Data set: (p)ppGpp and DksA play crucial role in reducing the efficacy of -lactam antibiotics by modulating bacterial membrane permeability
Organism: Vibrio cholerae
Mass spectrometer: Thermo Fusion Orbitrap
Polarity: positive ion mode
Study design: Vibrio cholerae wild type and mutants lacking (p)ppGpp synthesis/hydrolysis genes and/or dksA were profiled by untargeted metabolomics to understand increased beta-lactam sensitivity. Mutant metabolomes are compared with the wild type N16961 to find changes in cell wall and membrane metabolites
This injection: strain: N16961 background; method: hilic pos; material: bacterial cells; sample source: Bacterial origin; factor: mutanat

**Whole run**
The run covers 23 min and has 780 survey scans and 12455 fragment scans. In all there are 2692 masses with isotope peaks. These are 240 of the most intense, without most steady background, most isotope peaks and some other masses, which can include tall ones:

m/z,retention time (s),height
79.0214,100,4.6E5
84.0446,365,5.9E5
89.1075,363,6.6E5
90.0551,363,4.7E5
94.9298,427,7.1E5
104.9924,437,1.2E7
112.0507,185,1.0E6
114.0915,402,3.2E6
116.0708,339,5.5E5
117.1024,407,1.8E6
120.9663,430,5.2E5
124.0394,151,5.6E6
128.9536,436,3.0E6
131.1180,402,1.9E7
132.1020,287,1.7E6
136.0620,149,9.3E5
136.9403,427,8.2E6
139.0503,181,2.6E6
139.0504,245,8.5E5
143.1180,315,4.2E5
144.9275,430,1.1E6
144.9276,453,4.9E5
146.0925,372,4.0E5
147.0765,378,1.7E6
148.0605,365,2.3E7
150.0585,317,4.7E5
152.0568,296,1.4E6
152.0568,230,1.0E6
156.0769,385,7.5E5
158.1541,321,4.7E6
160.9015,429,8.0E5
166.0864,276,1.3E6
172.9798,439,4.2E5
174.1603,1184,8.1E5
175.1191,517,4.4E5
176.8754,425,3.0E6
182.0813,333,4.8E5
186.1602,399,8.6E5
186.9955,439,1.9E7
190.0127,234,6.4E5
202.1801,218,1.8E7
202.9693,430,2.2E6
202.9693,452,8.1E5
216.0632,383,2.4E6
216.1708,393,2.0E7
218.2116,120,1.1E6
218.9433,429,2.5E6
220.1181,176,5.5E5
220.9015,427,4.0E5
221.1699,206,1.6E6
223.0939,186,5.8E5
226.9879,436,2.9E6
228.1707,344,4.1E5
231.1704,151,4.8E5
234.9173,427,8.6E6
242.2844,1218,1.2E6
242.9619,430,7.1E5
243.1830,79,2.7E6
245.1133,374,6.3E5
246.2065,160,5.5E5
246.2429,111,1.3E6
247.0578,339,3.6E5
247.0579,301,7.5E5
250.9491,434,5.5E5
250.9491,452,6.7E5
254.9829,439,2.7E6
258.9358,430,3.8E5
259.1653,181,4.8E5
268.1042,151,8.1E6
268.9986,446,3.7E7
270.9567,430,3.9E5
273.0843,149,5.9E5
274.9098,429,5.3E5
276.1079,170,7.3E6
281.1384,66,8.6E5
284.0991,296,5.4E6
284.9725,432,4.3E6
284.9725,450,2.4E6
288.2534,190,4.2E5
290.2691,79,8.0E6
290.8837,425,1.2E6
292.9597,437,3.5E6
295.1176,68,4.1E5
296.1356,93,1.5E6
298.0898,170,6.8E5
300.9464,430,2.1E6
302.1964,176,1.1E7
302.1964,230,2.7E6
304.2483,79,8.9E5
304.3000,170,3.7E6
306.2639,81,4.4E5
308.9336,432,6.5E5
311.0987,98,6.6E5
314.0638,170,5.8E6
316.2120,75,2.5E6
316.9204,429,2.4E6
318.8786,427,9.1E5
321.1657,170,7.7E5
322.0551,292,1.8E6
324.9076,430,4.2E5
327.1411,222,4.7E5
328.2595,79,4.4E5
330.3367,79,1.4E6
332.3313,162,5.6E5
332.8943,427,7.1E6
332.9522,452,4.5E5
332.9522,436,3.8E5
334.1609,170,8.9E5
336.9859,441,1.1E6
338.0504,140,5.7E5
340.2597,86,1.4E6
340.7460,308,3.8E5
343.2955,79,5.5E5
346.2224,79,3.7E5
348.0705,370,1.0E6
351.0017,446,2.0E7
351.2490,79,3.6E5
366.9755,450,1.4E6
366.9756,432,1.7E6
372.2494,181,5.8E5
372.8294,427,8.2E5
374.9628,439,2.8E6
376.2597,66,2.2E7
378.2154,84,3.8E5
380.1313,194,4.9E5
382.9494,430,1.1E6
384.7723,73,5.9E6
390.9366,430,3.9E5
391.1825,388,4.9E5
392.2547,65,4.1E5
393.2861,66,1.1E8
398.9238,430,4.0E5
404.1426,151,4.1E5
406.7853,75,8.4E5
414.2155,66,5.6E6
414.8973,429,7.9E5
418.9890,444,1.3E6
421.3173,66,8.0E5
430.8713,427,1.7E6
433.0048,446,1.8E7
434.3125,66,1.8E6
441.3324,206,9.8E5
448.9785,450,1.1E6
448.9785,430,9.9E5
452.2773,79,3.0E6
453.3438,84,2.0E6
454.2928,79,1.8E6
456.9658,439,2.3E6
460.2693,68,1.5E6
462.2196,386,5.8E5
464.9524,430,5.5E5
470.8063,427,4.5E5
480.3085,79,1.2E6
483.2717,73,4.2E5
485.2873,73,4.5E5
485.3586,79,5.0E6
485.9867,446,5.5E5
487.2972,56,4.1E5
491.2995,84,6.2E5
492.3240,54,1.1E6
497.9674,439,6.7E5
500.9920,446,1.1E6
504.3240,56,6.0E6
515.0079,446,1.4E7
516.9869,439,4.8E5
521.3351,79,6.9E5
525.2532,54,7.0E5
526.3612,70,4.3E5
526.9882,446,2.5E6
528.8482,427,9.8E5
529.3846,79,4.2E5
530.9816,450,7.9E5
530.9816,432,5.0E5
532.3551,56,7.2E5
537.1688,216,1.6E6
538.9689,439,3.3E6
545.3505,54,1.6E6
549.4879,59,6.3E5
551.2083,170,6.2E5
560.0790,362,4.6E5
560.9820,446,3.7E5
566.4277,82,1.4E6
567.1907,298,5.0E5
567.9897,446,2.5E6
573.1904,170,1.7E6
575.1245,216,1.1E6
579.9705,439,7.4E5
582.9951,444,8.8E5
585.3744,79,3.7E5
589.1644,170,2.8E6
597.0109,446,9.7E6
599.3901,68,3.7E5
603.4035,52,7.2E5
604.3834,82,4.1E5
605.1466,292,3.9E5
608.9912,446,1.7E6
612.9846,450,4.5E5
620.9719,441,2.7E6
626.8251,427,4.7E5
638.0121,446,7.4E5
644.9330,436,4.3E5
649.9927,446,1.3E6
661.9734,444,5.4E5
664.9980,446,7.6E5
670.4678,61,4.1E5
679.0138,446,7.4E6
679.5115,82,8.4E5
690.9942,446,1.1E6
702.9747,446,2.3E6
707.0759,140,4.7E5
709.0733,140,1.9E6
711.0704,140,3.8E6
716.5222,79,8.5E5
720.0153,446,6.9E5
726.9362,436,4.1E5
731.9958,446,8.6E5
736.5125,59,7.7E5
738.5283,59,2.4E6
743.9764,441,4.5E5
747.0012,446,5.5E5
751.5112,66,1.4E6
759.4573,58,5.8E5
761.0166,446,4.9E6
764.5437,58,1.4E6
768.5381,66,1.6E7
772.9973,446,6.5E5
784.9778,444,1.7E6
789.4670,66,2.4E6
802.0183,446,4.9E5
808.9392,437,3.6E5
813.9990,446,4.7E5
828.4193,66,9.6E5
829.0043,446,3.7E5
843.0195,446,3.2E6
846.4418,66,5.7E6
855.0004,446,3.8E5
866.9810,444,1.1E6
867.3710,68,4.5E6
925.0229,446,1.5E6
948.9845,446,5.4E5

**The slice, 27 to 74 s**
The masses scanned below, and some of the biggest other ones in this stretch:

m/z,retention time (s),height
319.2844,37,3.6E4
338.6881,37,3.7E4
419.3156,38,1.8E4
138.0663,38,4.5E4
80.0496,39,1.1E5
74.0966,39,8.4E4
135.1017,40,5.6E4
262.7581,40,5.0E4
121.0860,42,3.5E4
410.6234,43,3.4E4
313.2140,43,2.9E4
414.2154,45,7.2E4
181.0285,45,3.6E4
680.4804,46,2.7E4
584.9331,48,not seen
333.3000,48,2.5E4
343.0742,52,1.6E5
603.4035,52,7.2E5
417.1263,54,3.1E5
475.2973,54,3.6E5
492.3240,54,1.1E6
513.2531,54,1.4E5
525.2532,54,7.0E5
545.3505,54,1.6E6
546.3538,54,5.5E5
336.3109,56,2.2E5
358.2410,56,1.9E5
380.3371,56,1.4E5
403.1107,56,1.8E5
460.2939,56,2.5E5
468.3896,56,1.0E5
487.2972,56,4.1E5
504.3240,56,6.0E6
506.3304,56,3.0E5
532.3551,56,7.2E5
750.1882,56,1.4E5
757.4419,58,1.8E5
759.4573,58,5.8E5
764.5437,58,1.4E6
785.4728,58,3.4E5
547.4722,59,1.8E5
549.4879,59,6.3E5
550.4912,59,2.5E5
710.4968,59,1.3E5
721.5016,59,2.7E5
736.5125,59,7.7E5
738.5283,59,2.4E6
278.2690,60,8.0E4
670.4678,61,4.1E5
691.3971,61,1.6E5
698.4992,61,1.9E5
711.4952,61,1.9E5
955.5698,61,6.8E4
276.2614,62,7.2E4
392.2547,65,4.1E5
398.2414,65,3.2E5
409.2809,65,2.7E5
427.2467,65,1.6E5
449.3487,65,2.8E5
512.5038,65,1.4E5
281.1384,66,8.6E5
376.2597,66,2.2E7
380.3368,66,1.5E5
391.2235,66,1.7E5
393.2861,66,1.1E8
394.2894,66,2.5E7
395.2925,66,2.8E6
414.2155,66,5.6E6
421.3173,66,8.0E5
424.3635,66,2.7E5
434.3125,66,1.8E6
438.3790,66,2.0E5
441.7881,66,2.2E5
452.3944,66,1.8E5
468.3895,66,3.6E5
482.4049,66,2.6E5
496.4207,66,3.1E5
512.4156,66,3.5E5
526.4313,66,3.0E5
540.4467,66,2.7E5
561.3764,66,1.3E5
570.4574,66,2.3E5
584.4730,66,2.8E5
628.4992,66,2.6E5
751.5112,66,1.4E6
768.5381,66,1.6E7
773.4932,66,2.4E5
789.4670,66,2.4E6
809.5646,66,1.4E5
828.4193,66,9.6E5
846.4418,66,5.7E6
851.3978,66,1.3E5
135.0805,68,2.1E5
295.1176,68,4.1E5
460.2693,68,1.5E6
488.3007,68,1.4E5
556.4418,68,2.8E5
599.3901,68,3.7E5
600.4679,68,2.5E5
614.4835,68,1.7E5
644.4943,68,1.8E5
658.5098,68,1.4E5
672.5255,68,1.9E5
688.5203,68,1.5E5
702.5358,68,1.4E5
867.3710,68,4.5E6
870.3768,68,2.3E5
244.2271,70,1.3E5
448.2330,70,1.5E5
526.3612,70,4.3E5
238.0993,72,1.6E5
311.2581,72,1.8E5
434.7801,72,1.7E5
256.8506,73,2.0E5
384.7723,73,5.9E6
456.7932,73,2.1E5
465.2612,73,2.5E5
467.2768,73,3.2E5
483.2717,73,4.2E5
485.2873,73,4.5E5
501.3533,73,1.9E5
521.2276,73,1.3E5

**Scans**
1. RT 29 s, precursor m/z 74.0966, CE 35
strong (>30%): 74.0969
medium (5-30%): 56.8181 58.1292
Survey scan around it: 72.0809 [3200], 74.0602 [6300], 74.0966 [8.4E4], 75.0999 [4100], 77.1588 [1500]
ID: Tentative composition C4H12N+. Possibly formed in the source.

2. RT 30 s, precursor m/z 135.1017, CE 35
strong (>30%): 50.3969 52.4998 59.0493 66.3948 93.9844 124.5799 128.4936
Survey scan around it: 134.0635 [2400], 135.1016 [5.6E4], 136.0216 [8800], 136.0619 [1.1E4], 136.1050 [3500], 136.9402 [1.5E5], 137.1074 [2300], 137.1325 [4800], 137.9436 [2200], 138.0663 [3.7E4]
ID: Ion formula C6H15O3+; adduct and structure open. This scan alone may not settle the call. Much of the strong signal is not assigned to this ion.

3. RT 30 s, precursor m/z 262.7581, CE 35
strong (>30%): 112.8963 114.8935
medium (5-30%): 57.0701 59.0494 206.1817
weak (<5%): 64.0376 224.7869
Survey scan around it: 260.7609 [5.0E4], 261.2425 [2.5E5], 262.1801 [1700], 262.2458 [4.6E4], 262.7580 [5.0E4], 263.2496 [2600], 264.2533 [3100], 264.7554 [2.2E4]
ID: No formula scored well. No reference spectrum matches. The spectrum may be mixed.

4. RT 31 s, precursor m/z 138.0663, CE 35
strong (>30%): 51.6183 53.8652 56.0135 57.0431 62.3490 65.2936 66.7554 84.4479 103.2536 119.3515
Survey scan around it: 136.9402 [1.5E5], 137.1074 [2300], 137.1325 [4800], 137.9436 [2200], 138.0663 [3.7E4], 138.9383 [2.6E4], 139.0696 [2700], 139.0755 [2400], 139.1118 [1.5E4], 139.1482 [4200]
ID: Ion formula C6H8N3O+; adduct and structure open. This scan alone may not settle the call. Much of the strong signal is not assigned to this ion.

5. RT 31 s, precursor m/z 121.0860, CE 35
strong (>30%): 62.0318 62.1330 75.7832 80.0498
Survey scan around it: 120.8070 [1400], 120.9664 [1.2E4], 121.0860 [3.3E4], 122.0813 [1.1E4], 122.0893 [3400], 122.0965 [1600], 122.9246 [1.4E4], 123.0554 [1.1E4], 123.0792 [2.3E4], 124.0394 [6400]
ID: Tentative composition C5H13O3+. This scan alone may not settle the call. Much of the strong signal is not assigned to this ion.

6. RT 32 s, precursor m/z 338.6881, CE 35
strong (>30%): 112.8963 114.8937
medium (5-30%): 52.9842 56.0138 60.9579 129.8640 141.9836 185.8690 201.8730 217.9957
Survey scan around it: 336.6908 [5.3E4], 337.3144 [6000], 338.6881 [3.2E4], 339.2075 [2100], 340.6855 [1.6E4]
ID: Likely inorganic or metal-containing ion. Estimated probability 0.65.

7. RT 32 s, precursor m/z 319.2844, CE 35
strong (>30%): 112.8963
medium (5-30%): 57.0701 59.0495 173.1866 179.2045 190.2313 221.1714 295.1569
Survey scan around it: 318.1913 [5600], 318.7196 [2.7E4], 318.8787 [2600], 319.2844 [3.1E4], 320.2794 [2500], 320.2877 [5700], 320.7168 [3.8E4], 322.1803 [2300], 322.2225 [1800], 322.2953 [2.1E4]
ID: No formula scored well. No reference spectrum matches.

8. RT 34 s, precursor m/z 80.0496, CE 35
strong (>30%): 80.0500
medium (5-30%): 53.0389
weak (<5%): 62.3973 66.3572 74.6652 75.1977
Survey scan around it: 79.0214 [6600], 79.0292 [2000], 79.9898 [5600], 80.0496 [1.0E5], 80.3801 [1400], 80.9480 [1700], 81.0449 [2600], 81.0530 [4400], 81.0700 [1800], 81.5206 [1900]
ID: Ion formula C5H6N+; adduct and structure open. This scan alone may not settle the call.

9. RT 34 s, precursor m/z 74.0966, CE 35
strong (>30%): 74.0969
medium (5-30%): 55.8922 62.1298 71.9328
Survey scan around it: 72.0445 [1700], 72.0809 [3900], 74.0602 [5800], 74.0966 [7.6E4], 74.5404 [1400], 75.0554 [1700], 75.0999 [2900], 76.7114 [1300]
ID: Ion formula C4H12N+; adduct and structure open. Possibly formed in the source.

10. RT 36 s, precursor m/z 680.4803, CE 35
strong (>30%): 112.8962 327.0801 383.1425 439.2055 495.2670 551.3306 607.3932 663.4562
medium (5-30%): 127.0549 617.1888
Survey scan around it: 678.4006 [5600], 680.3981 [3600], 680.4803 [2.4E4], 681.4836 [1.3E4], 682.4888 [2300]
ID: Likely formula C42H63O4P ([M+NH4]+, ion C42H67NO4P+). Estimated probability 0.81.
Peak assignments: 127.0549 = C10H7+ | 327.0801 = C18H16O4P+ | 383.1425 = C22H24O4P+ | 439.2055 = C26H32O4P+ | 495.2670 = C30H40O4P+ | 551.3306 = C34H48O4P+ | 607.3932 = C38H56O4P+ loss of C4H11N | 663.4562 = C42H64O4P+ loss of NH3

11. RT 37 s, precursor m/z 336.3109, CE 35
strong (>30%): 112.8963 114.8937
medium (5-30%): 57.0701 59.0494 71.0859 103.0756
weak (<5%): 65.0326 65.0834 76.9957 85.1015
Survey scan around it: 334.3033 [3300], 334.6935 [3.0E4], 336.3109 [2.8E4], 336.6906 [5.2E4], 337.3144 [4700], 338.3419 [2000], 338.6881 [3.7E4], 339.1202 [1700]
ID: Tentative composition C18H42NO4+. Much of the strong signal is not assigned to this ion. The spectrum may be mixed.

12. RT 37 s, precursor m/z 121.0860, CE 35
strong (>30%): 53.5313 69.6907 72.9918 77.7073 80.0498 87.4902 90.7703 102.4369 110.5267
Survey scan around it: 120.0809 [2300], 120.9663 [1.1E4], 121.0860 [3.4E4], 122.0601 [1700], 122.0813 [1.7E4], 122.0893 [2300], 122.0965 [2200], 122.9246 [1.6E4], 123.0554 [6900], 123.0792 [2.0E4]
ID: Tentative composition C5H13O3+. This scan alone may not settle the call. Much of the strong signal is not assigned to this ion.

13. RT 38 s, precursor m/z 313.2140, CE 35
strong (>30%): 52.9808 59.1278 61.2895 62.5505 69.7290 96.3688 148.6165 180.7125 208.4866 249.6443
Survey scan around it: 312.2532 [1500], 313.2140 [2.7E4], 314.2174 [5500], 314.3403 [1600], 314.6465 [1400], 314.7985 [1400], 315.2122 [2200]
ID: Ion formula C16H34KO3+; adduct and structure open. This ion alone may not settle the call. Much of the strong signal is not assigned to this ion.

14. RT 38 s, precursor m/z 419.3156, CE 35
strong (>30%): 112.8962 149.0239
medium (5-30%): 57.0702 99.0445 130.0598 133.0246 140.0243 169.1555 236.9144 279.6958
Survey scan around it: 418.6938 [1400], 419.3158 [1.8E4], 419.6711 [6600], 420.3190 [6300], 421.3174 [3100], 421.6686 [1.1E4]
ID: Tentative composition C26H43O4+. Much of the strong signal is not assigned to this ion.

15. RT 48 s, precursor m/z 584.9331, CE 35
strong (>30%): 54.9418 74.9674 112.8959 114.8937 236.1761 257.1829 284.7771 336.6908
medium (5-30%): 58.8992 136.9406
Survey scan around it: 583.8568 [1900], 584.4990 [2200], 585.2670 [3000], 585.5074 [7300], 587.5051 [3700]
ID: Likely inorganic or metal-containing ion. Estimated probability 0.65.

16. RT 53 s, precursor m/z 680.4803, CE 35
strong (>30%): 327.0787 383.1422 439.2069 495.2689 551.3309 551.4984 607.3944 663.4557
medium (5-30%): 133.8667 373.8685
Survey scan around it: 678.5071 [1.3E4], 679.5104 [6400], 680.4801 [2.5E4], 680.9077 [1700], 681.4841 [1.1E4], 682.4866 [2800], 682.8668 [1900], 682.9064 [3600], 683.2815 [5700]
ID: Likely formula C42H63O4P ([M+NH4]+, ion C42H67NO4P+). Estimated probability 0.83.
Peak assignments: 327.0787 = C18H16O4P+ | 383.1422 = C22H24O4P+ | 439.2069 = C26H32O4P+ | 495.2689 = C30H40O4P+ | 551.3309 = C34H48O4P+ | 607.3944 = C38H56O4P+ loss of C4H11N | 663.4557 = C42H64O4P+ loss of NH3

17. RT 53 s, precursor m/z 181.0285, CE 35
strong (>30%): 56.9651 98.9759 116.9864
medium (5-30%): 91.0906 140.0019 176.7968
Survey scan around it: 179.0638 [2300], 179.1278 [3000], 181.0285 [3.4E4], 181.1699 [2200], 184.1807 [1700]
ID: Likely inorganic or metal-containing ion. Estimated probability 0.80.

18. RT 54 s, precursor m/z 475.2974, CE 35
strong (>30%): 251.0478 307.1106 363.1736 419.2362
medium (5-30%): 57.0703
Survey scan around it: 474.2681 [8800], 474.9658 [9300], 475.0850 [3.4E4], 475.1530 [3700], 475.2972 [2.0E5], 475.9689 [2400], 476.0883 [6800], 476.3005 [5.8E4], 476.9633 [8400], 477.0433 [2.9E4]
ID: Tentatively bis(2,4-ditert-butylphenyl) hydrogen phosphate, CC(C)(C)c1ccc(OP(=O)(O)Oc2ccc(C(C)(C)C)cc2C(C)(C)C)c(C(C)(C)C)c1 (C28H43O4P, [M+H]+). Estimated probability 0.59. Class: Organic phosphoric acids and derivatives.
Candidates for C28H43O4P [M+H]+, with the chance of each: bis(2,4-ditert-butylphenyl) hydrogen phosphate, CC(C)(C)c1ccc(OP(=O)(O)Oc2ccc(C(C)(C)C)cc2C(C)(C)C)c(C(C)(C)C)c1 0.59 | something else 0.41
Peak assignments: 57.0703 = C4H9+ | 251.0478 = C12H12O4P+ | 307.1106 = C16H20O4P+ | 363.1736 = C20H28O4P+ | 419.2362 = C24H36O4P+ loss of C4H8

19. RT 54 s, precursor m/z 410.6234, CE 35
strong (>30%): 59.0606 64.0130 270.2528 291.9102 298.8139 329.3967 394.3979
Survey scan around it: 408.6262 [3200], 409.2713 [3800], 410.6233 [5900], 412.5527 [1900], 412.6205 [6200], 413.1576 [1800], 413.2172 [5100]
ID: Likely inorganic or metal-containing ion. This scan alone may not settle the call. Estimated probability 0.78.

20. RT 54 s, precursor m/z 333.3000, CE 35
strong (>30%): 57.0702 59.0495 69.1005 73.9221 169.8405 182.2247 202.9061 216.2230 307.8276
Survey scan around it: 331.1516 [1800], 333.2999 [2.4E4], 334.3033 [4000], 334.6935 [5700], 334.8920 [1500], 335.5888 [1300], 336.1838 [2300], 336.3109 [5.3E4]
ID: Tentative composition C19H41O4+. Much of the strong signal is not assigned to this ion.

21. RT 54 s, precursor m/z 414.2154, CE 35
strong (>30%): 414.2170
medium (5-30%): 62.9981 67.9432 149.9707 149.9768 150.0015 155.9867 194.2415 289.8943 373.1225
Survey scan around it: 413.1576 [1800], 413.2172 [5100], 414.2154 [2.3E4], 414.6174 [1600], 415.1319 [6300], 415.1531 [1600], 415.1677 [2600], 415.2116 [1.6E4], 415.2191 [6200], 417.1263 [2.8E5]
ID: Ion formula C21H33KN3O3+; adduct and structure open. This ion alone may not settle the call. Much of the strong signal is not assigned to this ion.

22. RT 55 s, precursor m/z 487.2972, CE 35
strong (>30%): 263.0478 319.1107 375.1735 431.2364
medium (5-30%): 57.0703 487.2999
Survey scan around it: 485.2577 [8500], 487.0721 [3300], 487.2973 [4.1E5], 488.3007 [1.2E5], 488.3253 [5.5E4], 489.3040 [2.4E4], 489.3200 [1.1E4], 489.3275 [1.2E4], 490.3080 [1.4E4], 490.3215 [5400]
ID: Tentatively CC(C)(C)c1cc2c(c(C(C)(C)C)c1)OP(=O)(O)Oc1c(cc(C(C)(C)C)cc1C(C)(C)C)C2 (C29H43O4P, [M+H]+). Estimated probability 0.54. Class: Organic phosphoric acids and derivatives.
Candidates for C29H43O4P [M+H]+, with the chance of each: CC(C)(C)c1cc2c(c(C(C)(C)C)c1)OP(=O)(O)Oc1c(cc(C(C)(C)C)cc1C(C)(C)C)C2 0.54 | CC(C)(C)c1ccc2c(C(C)(C)C)c1Cc1c(C(C)(C)C)ccc(c1C(C)(C)C)OP(=O)(O)O2 0.04 | COP1(=O)Oc2c(cc(C(C)(C)C)cc2C(C)(C)C)-c2cc(C(C)(C)C)cc(C(C)(C)C)c2O1 0.04 | CC(C)(C)c1cc2c(c(C(C)(C)C)c1)Cc1c(cc(C(C)(C)C)cc1C(C)(C)C)OP(=O)(O)O2 0.04 | something else 0.34
Peak assignments: 57.0703 = C4H9+ | 263.0478 = C13H12O4P+ | 319.1107 = C17H20O4P+ | 375.1735 = C21H28O4P+ | 431.2364 = C25H36O4P+ loss of C4H8 | 487.2999 = C29H44O4P+ (precursor)

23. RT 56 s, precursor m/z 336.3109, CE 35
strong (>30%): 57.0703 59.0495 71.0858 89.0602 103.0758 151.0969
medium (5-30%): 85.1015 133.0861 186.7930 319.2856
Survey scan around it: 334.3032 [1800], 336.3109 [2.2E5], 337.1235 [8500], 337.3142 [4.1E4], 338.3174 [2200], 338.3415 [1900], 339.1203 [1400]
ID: Likely Triethylene Glycol Monododecyl Ether, CCCCCCCCCCCCOCCOCCOCCO or a close isomer (C18H38O4, [M+NH4]+). Estimated probability 0.75. Class: Organooxygen compounds.
Peak assignments: 57.0703 = C4H9+ | 59.0495 = C3H7O+ | 71.0858 = C5H11+ | 85.1015 = C6H13+ | 103.0758 = C5H11O2+ | 151.0969 = C6H15O4+ | 319.2856 = C18H39O4+ loss of NH3

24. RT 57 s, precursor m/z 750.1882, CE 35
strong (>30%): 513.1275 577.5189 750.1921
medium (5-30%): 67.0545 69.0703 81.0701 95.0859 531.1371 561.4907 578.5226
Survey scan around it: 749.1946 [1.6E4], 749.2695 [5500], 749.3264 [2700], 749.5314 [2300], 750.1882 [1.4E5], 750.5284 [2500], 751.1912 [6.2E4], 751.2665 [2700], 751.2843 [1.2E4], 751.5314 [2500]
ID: No formula scored well. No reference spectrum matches.

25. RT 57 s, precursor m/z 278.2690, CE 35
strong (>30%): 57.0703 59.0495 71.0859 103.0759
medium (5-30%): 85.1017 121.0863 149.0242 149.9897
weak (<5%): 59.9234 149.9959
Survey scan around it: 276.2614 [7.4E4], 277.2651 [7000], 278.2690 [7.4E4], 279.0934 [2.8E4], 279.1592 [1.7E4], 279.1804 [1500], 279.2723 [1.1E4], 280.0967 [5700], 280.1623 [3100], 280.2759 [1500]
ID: [M+NH4]+ of C15H32O3; a weak lead is 1-[2-(2-methoxyethoxy)ethoxy]decane, CCCCCCCCCCOCCOCCOC or something close to it. Estimated probability 0.52. Class: Organooxygen compounds.
Peak assignments: 57.0703 = C4H9+ | 59.0495 = C3H7O+ | 71.0859 = C5H11+ | 85.1017 = C6H13+ | 103.0759 = C5H11O2+ | 121.0863 = C5H13O3+

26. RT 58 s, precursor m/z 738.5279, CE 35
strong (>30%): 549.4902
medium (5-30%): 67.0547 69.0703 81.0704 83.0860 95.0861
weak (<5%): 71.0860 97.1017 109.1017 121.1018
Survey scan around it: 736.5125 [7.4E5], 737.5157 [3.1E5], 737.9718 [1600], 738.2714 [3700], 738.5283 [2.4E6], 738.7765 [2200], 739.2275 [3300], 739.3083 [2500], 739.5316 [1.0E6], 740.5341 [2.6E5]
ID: PG 32:1, C38H73O10P, [M+NH4]+; phosphatidylglycerol (or its isomer BMP) by its class-specific fragments. Sum composition; the individual chains are not resolved.
Peak assignments: 67.0547 = C5H7+ | 69.0703 = C5H9+ | 71.0860 = C5H11+ | 81.0704 = C6H9+ | 83.0860 = C6H11+ | 95.0861 = C7H11+ | 97.1017 = C7H13+ | 109.1017 = C8H13+ | 549.4902 = C35H65O4+

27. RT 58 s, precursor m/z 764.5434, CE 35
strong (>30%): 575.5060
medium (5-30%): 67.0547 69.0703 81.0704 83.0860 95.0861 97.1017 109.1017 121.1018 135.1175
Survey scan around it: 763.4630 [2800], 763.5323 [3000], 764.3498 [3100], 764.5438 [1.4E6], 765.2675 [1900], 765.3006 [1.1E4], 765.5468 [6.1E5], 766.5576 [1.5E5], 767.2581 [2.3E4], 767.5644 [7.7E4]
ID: PG 34:2, C40H75O10P, [M+NH4]+; phosphatidylglycerol (or its isomer BMP) by its class-specific fragments.
Peak assignments: 67.0547 = C5H7+ | 69.0703 = C5H9+ | 81.0704 = C6H9+ | 83.0860 = C6H11+ | 95.0861 = C7H11+ | 97.1017 = C7H13+ | 109.1017 = C8H13+ | 121.1018 = C9H13+ | 135.1175 = C10H15+ | 575.5060 = C37H67O4+

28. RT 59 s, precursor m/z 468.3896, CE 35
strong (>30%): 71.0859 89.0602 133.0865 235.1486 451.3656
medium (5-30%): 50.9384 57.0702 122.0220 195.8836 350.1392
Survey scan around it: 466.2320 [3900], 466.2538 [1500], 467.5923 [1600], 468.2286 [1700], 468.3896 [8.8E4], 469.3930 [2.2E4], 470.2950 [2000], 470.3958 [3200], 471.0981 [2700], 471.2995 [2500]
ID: [M+NH4]+ of C24H50O7; a weak lead is Hexaethylene glycol monododecyl ether, CCCCCCCCCCCCOCCOCCOCCOCCOCCOCCO or something close to it. Estimated probability 0.60. Class: Organooxygen compounds.
Peak assignments: 57.0702 = C4H9+ | 71.0859 = C5H11+ | 451.3656 = C24H51O7+ loss of NH3

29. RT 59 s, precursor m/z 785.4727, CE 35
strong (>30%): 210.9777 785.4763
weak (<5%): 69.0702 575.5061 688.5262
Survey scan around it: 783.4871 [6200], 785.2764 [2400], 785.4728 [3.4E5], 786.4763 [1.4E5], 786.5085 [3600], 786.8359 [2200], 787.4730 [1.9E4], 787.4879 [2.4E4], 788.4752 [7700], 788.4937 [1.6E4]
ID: Elutes with scan 27, and together they fit one molecule, C40H75O10P, as [M+NH4]+ there and [M+K]+ here. The ion is then C40H75KO10P+.
Peak assignments: 210.9777 = C3H9KO6P+ | 575.5061 = C37H67O4+ | 785.4763 = C40H75KO10P+ (precursor)

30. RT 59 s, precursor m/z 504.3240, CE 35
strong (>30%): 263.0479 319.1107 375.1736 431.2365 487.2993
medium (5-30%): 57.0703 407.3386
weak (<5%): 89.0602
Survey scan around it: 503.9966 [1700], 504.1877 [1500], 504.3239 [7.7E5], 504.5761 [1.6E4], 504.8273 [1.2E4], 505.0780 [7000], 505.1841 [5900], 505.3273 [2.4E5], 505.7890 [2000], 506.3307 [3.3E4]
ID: Appears at about the same time as scan 22, and the two masses fit one molecule, C29H43O4P, as [M+H]+ there and [M+NH4]+ here. Tentatively CC(C)(C)c1cc2c(c(C(C)(C)C)c1)OP(=O)(O)Oc1c(cc(C(C)(C)C)cc1C(C)(C)C)C2 (C29H43O4P, [M+NH4]+). Estimated probability 0.63.
Candidates for C29H43O4P [M+NH4]+, with the chance of each: CC(C)(C)c1cc2c(c(C(C)(C)C)c1)OP(=O)(O)Oc1c(cc(C(C)(C)C)cc1C(C)(C)C)C2 0.63 | something else 0.37
Peak assignments: 57.0703 = C4H9+ | 263.0479 = C13H12O4P+ | 319.1107 = C17H20O4P+ | 375.1736 = C21H28O4P+ | 431.2365 = C25H36O4P+ loss of C4H11N | 487.2993 = C29H44O4P+ loss of NH3

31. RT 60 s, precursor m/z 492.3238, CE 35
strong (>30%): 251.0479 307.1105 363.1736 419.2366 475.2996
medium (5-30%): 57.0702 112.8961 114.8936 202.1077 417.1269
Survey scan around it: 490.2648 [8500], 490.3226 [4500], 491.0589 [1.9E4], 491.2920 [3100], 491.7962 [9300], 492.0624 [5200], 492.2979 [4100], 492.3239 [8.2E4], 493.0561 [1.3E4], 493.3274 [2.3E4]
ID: Appears at about the same time as scan 18, and the two masses fit one molecule, C28H43O4P, as [M+H]+ there and [M+NH4]+ here. So this ion is probably C28H47NO4P+.
Candidates for C28H43O4P [M+NH4]+, with the chance of each: bis(2,4-ditert-butylphenyl) hydrogen phosphate, CC(C)(C)c1ccc(OP(=O)(O)Oc2ccc(C(C)(C)C)cc2C(C)(C)C)c(C(C)(C)C)c1 0.41 | something else 0.59
Peak assignments: 57.0702 = C4H9+ | 251.0479 = C12H12O4P+ | 307.1105 = C16H20O4P+ | 363.1736 = C20H28O4P+ | 419.2366 = C24H36O4P+ loss of C4H11N | 475.2996 = C28H44O4P+ loss of NH3

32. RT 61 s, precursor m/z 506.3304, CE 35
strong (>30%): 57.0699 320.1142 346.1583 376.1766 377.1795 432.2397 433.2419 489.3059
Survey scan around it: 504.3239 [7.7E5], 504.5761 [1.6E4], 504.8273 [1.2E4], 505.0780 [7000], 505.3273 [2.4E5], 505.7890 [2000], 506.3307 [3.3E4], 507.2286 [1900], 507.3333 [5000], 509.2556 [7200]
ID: Tentative composition C29H47NO4P+. What was isolated is the M+2 isotope of that ion.

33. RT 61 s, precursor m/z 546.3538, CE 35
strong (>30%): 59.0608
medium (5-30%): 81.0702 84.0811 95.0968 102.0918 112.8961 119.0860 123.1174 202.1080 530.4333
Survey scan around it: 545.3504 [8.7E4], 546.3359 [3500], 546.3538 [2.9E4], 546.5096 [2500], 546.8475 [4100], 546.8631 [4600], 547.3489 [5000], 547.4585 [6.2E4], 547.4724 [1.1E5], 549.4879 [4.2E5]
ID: Ranked ion formulas (unconfirmed): C30H48N3O6+ 0.35. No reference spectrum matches.

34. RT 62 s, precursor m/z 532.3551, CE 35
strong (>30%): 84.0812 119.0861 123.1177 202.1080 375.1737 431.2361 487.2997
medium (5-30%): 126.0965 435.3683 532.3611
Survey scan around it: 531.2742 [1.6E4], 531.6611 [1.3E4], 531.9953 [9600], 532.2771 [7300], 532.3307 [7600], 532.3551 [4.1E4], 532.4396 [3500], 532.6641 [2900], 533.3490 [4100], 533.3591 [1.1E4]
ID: Neutral losses: C2H7N to 487.2997. Ranked ion formulas (unconfirmed): C31H51NO4P+ 0.39. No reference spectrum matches. The spectrum may be mixed.

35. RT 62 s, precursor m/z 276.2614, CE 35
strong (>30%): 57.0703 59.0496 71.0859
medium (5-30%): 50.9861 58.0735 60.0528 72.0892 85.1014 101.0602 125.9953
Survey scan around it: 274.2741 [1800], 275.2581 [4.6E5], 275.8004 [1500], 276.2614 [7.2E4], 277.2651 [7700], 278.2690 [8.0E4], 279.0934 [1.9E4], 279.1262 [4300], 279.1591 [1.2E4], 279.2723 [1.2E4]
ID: Likely formula C16H34O3 ([M+H]+, ion C16H35O3+). What was isolated is the M+1 isotope of that ion. Estimated probability 0.92.

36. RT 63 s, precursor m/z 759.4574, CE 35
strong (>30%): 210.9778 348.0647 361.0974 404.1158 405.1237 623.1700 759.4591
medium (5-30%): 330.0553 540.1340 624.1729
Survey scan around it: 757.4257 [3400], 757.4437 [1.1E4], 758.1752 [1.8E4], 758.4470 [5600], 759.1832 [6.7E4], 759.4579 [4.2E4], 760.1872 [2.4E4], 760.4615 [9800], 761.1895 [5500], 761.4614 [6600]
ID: Elutes with scan 26, and together they fit one molecule, C38H73O10P, as [M+NH4]+ there and [M+K]+ here. That would make the ion C38H73KO10P+.
Peak assignments: 210.9778 = C3H9KO6P+ | 361.0974 = C17H23KO4P+ | 404.1158 = C19H26KO5P+• | 405.1237 = C19H27KO5P+ | 759.4591 = C38H73KO10P+ (precursor)

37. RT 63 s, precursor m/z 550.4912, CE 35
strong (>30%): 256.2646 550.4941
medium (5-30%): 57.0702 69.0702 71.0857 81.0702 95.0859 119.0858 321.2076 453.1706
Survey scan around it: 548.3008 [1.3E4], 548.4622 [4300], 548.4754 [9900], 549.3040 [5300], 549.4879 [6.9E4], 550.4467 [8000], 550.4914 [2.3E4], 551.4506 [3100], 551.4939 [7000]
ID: Ion formula C35H65O4+; adduct and structure open. Estimated probability 0.98. Class: Glycerolipids. What was isolated is the M+1 isotope of that ion.

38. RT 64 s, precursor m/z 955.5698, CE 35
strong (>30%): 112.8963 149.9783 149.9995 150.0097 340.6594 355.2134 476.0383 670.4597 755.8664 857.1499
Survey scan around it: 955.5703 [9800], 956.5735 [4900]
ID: Tentative composition C56H84KO10+. This ion alone may not settle the call. Much of the strong signal is not assigned to this ion.

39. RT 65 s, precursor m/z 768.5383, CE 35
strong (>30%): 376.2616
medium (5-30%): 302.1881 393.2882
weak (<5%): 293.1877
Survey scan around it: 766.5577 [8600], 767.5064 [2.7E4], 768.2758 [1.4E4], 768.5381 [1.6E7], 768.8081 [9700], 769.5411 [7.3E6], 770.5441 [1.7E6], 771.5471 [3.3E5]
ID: Tentatively CC(C)(C)C(=O)Nc1cc(NC(=O)C(C)(C)C)cc(NC(=O)C(C)(C)C)c1 (C21H33N3O3, [2M+NH4]+). Estimated probability 0.56. Class: Benzene and substituted derivatives. This ion alone may not settle the call.
Peak assignments: 302.1881 = C17H24N3O2+ | 376.2616 = C21H34N3O3+ | 393.2882 = C21H37N4O3+

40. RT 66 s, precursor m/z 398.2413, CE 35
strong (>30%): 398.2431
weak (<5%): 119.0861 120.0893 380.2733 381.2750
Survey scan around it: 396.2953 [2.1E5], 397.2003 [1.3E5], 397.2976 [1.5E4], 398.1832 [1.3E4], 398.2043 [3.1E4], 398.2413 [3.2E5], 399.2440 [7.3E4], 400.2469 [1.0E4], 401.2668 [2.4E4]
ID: Likely CC(C)(C)C(=O)Nc1cc(NC(=O)C(C)(C)C)cc(NC(=O)C(C)(C)C)c1 (C21H33N3O3, [M+Na]+). Estimated probability 0.70. Class: Benzene and substituted derivatives. This ion alone may not settle the call.
Peak assignments: 119.0861 = C9H11+ | 398.2431 = C21H33N3NaO3+ (precursor)

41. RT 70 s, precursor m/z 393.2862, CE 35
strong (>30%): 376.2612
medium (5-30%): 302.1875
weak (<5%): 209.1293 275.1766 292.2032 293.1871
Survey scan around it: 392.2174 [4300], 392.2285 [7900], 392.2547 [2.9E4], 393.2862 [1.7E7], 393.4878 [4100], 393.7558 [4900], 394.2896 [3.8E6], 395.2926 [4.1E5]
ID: Elutes with scan 40, and the two masses fit one molecule, C21H33N3O3, as [M+Na]+ there and [M+NH4]+ here. Tentatively CC(C)(C)C(=O)Nc1cc(NC(=O)C(C)(C)C)cc(NC(=O)C(C)(C)C)c1 (C21H33N3O3, [M+NH4]+). Estimated probability 0.66. Class: Benzene and substituted derivatives.
Candidates for C21H33N3O3 [M+NH4]+, with the chance of each: CC(C)(C)C(=O)Nc1cc(NC(=O)C(C)(C)C)cc(NC(=O)C(C)(C)C)c1 0.66 | N-[3,5-bis(2-methylbutanoylamino)phenyl]-2-methylbutanamide, CCC(C)C(=O)Nc1cc(NC(=O)C(C)CC)cc(NC(=O)C(C)CC)c1 0.05 | something else 0.29
Peak assignments: 209.1293 = C11H17N2O2+ | 293.1871 = C16H25N2O3+ | 376.2612 = C21H34N3O3+ loss of NH3

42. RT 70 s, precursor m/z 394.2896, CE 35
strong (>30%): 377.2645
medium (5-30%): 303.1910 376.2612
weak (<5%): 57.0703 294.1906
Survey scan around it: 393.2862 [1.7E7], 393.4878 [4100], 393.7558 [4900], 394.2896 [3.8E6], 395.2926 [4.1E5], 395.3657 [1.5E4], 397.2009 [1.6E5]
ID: Tentative composition C21H37N4O3+. What was isolated is the M+1 isotope of that ion.

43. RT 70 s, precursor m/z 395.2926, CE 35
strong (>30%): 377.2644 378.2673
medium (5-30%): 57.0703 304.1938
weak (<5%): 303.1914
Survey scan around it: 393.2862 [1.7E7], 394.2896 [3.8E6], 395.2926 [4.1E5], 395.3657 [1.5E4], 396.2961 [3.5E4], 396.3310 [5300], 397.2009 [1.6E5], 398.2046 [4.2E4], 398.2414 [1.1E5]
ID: Tentative composition C21H37N4O3+. What was isolated is the M+2 isotope of that ion.

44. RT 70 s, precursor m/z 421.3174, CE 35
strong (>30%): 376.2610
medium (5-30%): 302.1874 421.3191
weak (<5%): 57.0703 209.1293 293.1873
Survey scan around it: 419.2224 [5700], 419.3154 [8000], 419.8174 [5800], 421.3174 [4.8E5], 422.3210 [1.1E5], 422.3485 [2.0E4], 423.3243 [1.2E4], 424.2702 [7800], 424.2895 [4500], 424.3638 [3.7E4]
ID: Neutral losses: C2H7N to 376.2610. Ranked ion formulas (unconfirmed): C23H41N4O3+ 0.84. Top candidate: [M+H]+ of C23H40N4O3. If C23H41N4O3+: fragment formulas: 376.2610 C21H34N3O3+, 57.0703 C4H9+. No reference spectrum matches.

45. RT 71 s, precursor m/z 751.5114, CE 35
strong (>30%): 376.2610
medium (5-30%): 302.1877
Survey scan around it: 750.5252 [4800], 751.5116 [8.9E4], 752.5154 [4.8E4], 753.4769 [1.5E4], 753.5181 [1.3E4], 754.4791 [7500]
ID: Elutes with scan 40, and together they fit one molecule, C21H33N3O3, as [M+Na]+ there and [2M+H]+ here. Tentatively CC(C)(C)C(=O)Nc1cc(NC(=O)C(C)(C)C)cc(NC(=O)C(C)(C)C)c1 (C21H33N3O3, [2M+H]+). Estimated probability 0.56. Class: Benzene and substituted derivatives. This ion alone may not settle the call.
Peak assignments: 302.1877 = C17H24N3O2+ | 376.2610 = C21H34N3O3+

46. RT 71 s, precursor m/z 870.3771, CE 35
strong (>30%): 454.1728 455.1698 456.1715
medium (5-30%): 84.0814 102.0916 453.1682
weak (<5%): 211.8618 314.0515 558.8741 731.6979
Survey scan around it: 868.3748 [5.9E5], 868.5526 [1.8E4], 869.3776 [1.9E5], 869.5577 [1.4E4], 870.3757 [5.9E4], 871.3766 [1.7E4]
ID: No formula scored well. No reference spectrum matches.

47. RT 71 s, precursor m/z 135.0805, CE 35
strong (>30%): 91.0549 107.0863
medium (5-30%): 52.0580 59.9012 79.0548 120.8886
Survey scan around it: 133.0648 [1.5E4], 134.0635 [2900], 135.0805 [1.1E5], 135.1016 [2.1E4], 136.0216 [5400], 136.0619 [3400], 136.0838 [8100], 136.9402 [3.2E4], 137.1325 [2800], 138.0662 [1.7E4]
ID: Likely formula C9H10O ([M+H]+, ion C9H11O+). Estimated probability 0.82.
Candidates for C9H10O [M+H]+, with the chance of each: Cinnamic alcohol, OCC=Cc1ccccc1 0.26 | 2,4-Dimethylbenzaldehyde, Cc1ccc(C=O)c(C)c1 0.06 | something else 0.68
Peak assignments: 79.0548 = C6H7+ loss of C3H4O | 91.0549 = C7H7+ loss of C2H4O | 107.0863 = C8H11+ loss of CO

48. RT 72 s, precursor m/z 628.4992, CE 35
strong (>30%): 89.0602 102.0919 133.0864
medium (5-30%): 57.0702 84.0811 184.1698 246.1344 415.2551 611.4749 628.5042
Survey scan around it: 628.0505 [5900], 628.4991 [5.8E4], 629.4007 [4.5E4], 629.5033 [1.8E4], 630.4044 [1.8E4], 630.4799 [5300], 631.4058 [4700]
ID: Tentative composition C32H70NO10+. Estimated probability 0.53.
Peak assignments: 57.0702 = C4H9+ | 89.0602 = C4H9O2+ | 133.0864 = C6H13O3+ | 184.1698 = C11H22NO+ | 246.1344 = C11H20NO5+ | 415.2551 = C18H39O10+ | 611.4749 = C32H67O10+ loss of NH3 | 628.5042 = C32H70NO10+ (precursor)

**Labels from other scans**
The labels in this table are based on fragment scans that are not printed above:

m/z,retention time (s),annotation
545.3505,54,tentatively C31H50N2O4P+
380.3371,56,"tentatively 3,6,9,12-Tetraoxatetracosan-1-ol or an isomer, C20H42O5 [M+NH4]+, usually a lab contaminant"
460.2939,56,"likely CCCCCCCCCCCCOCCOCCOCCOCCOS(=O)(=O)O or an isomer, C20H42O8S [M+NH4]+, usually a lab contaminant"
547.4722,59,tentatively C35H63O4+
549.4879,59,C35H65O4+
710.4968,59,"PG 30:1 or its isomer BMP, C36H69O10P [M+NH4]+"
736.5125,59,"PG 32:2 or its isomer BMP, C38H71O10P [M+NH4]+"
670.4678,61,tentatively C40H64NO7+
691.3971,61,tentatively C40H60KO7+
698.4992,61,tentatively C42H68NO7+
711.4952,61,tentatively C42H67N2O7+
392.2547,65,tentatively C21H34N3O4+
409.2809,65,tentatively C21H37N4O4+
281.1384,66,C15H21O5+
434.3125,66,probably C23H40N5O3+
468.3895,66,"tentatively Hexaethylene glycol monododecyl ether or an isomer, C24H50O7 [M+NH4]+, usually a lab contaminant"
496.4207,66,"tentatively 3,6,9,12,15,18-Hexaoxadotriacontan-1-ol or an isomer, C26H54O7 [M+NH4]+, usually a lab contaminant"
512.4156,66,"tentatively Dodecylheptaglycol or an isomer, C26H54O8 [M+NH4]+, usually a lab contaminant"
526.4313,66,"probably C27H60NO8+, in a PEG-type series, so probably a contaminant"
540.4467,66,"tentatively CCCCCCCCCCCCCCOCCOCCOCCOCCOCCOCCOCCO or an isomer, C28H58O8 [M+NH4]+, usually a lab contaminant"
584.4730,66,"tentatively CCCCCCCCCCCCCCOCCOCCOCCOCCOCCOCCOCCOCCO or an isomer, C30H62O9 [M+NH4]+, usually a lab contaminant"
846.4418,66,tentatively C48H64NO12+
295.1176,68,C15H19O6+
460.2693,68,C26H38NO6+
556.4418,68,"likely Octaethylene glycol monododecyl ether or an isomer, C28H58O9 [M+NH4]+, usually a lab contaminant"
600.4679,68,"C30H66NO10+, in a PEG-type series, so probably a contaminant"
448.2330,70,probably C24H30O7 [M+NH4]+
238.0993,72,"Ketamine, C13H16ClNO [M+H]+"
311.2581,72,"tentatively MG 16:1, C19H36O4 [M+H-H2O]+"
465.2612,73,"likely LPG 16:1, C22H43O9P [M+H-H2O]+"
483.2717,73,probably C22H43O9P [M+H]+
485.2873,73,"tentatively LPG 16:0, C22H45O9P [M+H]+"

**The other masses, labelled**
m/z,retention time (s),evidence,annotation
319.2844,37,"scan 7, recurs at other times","unknown (perhaps background, or a peak's tail)"
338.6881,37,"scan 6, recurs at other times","probably an inorganic or metal-containing ion (perhaps background, or a peak's tail)"
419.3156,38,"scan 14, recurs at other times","tentatively C26H43O4+ (the spectrum may be mixed) (perhaps background, or a peak's tail)"
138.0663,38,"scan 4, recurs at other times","probably C6H8N3O+ (the spectrum may be mixed) (perhaps background, or a peak's tail)"
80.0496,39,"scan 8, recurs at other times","probably C5H6N+ (perhaps background, or a peak's tail)"
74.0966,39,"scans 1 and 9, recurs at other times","tentatively C4H12N+ (perhaps background, or a peak's tail)"
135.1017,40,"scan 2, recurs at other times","probably C6H15O3+ (the spectrum may be mixed) (perhaps background, or a peak's tail)"
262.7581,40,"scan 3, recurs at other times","unknown (perhaps background, or a peak's tail)"
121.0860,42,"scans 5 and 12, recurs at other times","tentatively C5H13O3+ (the spectrum may be mixed) (perhaps background, or a peak's tail)"
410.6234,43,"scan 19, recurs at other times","probably an inorganic or metal-containing ion (perhaps background, or a peak's tail)"
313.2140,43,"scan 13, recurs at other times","probably C16H34KO3+ (the spectrum may be mixed) (perhaps background, or a peak's tail)"
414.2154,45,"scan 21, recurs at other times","probably C21H33KN3O3+ (the spectrum may be mixed) (perhaps background, or a peak's tail)"
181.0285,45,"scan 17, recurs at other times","probably an inorganic or metal-containing ion (perhaps background, or a peak's tail)"
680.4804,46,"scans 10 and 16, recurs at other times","probably C42H63O4P [M+NH4]+ (perhaps background, or a peak's tail)"
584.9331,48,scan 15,"probably an inorganic or metal-containing ion (not in the survey scan, so doubtful)"
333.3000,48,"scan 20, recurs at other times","tentatively C19H41O4+ (the spectrum may be mixed) (perhaps background, or a peak's tail)"
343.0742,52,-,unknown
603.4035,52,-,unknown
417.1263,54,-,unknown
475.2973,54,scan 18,"tentatively bis(2,4-ditert-butylphenyl) hydrogen phosphate, C28H43O4P [M+H]+, usually a lab contaminant"
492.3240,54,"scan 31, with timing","probably [M+NH4]+ of the molecule that gives 475.2973 (C28H43O4P), usually a lab contaminant"
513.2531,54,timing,"probably [M+K]+ of the molecule that gives 475.2973 (C28H43O4P), usually a lab contaminant"
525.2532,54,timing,"probably [M+K]+ of the molecule that gives 504.3240 (C29H43O4P), usually a lab contaminant"
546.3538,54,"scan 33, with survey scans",probably an isotope peak of 545.3505
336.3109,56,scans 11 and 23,"likely Triethylene Glycol Monododecyl Ether or an isomer, C18H38O4 [M+NH4]+, usually a lab contaminant"
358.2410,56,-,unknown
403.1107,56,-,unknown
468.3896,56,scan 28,"tentatively Hexaethylene glycol monododecyl ether or an isomer, C24H50O7 [M+NH4]+, usually a lab contaminant"
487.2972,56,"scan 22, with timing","probably [M+H]+ of the molecule that gives 504.3240 (C29H43O4P), usually a lab contaminant"
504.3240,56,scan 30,"tentatively CC(C)(C)c1cc2c(c(C(C)(C)C)c1)OP(=O)(O)Oc1c(cc(C(C)(C)C)cc1C(C)(C)C)C2, C29H43O4P [M+NH4]+, usually a lab contaminant"
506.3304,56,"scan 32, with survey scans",probably an isotope peak of 504.3240
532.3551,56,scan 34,unknown
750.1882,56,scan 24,unknown
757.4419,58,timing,probably [M+K]+ of the molecule that gives 736.5125 (PG 32:2 or its isomer BMP)
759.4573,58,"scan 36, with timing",probably [M+K]+ of the molecule that gives 738.5283 (PG 32:1 or its isomer BMP)
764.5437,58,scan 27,"PG 34:2 or its isomer BMP, C40H75O10P [M+NH4]+"
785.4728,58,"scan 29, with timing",probably [M+K]+ of the molecule that gives 764.5437 (PG 34:2 or its isomer BMP)
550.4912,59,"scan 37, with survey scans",probably an isotope peak of 549.4879
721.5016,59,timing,probably [M+H]+ of the molecule that gives 738.5283 (PG 32:1 or its isomer BMP)
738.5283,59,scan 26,"PG 32:1 or its isomer BMP, C38H73O10P [M+NH4]+"
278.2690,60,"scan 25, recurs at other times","tentatively 1-[2-(2-methoxyethoxy)ethoxy]decane or an isomer, C15H32O3 [M+NH4]+, usually a lab contaminant (perhaps background, or a peak's tail)"
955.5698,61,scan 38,tentatively C56H84KO10+ (the spectrum may be mixed)
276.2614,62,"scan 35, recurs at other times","perhaps an isotope peak of C16H35O3+ (perhaps background, or a peak's tail)"
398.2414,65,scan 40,"likely CC(C)(C)C(=O)Nc1cc(NC(=O)C(C)(C)C)cc(NC(=O)C(C)(C)C)c1, C21H33N3O3 [M+Na]+, usually a lab contaminant"
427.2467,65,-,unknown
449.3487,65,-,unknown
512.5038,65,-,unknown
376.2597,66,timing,"probably [M+H]+ of the molecule that gives 398.2414 (C21H33N3O3), usually a lab contaminant"
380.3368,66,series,"likely an ethoxylated polymer, in a series with steps of C2H4O"
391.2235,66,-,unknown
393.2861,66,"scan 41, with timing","probably [M+NH4]+ of the molecule that gives 398.2414 (C21H33N3O3), usually a lab contaminant"
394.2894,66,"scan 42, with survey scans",probably an isotope peak of 393.2861
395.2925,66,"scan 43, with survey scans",probably an isotope peak of 393.2861
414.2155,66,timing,"probably [M+K]+ of the molecule that gives 398.2414 (C21H33N3O3), usually a lab contaminant"
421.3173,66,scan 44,unknown
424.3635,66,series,"likely an ethoxylated polymer, in a series with steps of C2H4O"
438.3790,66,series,"likely an ethoxylated polymer, in a series with steps of C2H4O"
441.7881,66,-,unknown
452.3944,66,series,"likely an ethoxylated polymer, in a series with steps of C2H4O"
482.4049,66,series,"likely an ethoxylated polymer, in a series with steps of C2H4O"
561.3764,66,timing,"probably [M+K]+ of the molecule that gives 540.4467 (tentatively CCCCCCCCCCCCCCOCCOCCOCCOCCOCCOCCOCCO or an isomer), usually a lab contaminant"
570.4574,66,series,"likely an ethoxylated polymer, in a series with steps of C2H4O"
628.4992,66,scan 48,"tentatively C32H70NO10+, in a PEG-type series, so probably a contaminant"
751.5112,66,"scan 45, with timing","probably [2M+H]+ of the molecule that gives 398.2414 (C21H33N3O3), usually a lab contaminant"
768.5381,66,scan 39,"tentatively CC(C)(C)C(=O)Nc1cc(NC(=O)C(C)(C)C)cc(NC(=O)C(C)(C)C)c1, C21H33N3O3 [2M+NH4]+, usually a lab contaminant"
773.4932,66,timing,"probably [2M+Na]+ of the molecule that gives 398.2414 (C21H33N3O3), usually a lab contaminant"
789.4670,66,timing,"probably [2M+K]+ of the molecule that gives 398.2414 (C21H33N3O3), usually a lab contaminant"
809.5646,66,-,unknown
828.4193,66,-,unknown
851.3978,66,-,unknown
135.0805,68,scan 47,probably C9H10O [M+H]+
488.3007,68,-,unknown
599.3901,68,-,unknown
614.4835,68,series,"likely an ethoxylated polymer, in a series with steps of C2H4O"
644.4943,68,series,"likely an ethoxylated polymer, in a series with steps of C2H4O"
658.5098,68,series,"likely an ethoxylated polymer, in a series with steps of C2H4O"
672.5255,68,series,"likely an ethoxylated polymer, in a series with steps of C2H4O"
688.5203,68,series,"likely an ethoxylated polymer, in a series with steps of C2H4O"
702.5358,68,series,"likely an ethoxylated polymer, in a series with steps of C2H4O"
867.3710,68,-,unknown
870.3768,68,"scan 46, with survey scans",probably an isotope peak of 867.3710
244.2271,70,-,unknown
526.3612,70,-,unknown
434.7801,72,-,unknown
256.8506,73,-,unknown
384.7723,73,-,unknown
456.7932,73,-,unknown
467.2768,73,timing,probably [M+H-H2O]+ of the molecule that gives 485.2873 (tentatively LPG 16:0)
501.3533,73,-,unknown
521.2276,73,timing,probably [M+K]+ of the molecule that gives 483.2717 (C22H43O9P)

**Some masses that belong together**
- At 54 s, 3 masses probably come from one molecule, tentatively bis(2,4-ditert-butylphenyl) hydrogen phosphate (C28H43O4P), usually a lab contaminant: 475.2973 [M+H]+, 492.3240 [M+NH4]+ and 513.2531 [M+K]+.
- At 56 s, 3 masses probably come from one molecule, tentatively CC(C)(C)c1cc2c(c(C(C)(C)C)c1)OP(=O)(O)Oc1c(cc(C(C)(C)C)cc1C(C)(C)C)C2 (C29H43O4P), usually a lab contaminant: 504.3240 [M+NH4]+, 487.2972 [M+H]+ and 525.2532 [M+K]+.
- At 58 s, 2 masses probably come from one molecule, PG 34:2 or its isomer BMP (C40H75O10P): 764.5437 [M+NH4]+ and 785.4728 [M+K]+.
- At 59 s, 3 masses probably come from one molecule, PG 32:1 or its isomer BMP (C38H73O10P): 738.5283 [M+NH4]+, 721.5016 [M+H]+ and 759.4573 [M+K]+.
- At 59 s, 2 masses probably come from one molecule, PG 32:2 or its isomer BMP (C38H71O10P): 736.5125 [M+NH4]+ and 757.4419 [M+K]+.
- At 65 s, 7 masses probably come from one molecule, likely CC(C)(C)C(=O)Nc1cc(NC(=O)C(C)(C)C)cc(NC(=O)C(C)(C)C)c1 (C21H33N3O3), usually a lab contaminant: 398.2414 [M+Na]+, 376.2597 [M+H]+, 393.2861 [M+NH4]+, 414.2155 [M+K]+, 751.5112 [2M+H]+, 773.4932 [2M+Na]+ and 789.4670 [2M+K]+.
- At 66 s, 2 masses probably come from one molecule, tentatively CCCCCCCCCCCCCCOCCOCCOCCOCCOCCOCCOCCO or an isomer (C28H58O8), usually a lab contaminant: 540.4467 [M+NH4]+ and 561.3764 [M+K]+.
- At 73 s, 2 masses probably come from one molecule, tentatively LPG 16:0 (C22H45O9P): 485.2873 [M+H]+ and 467.2768 [M+H-H2O]+.
- At 73 s, 2 masses probably come from one molecule, C22H43O9P: 483.2717 [M+H]+ and 521.2276 [M+K]+.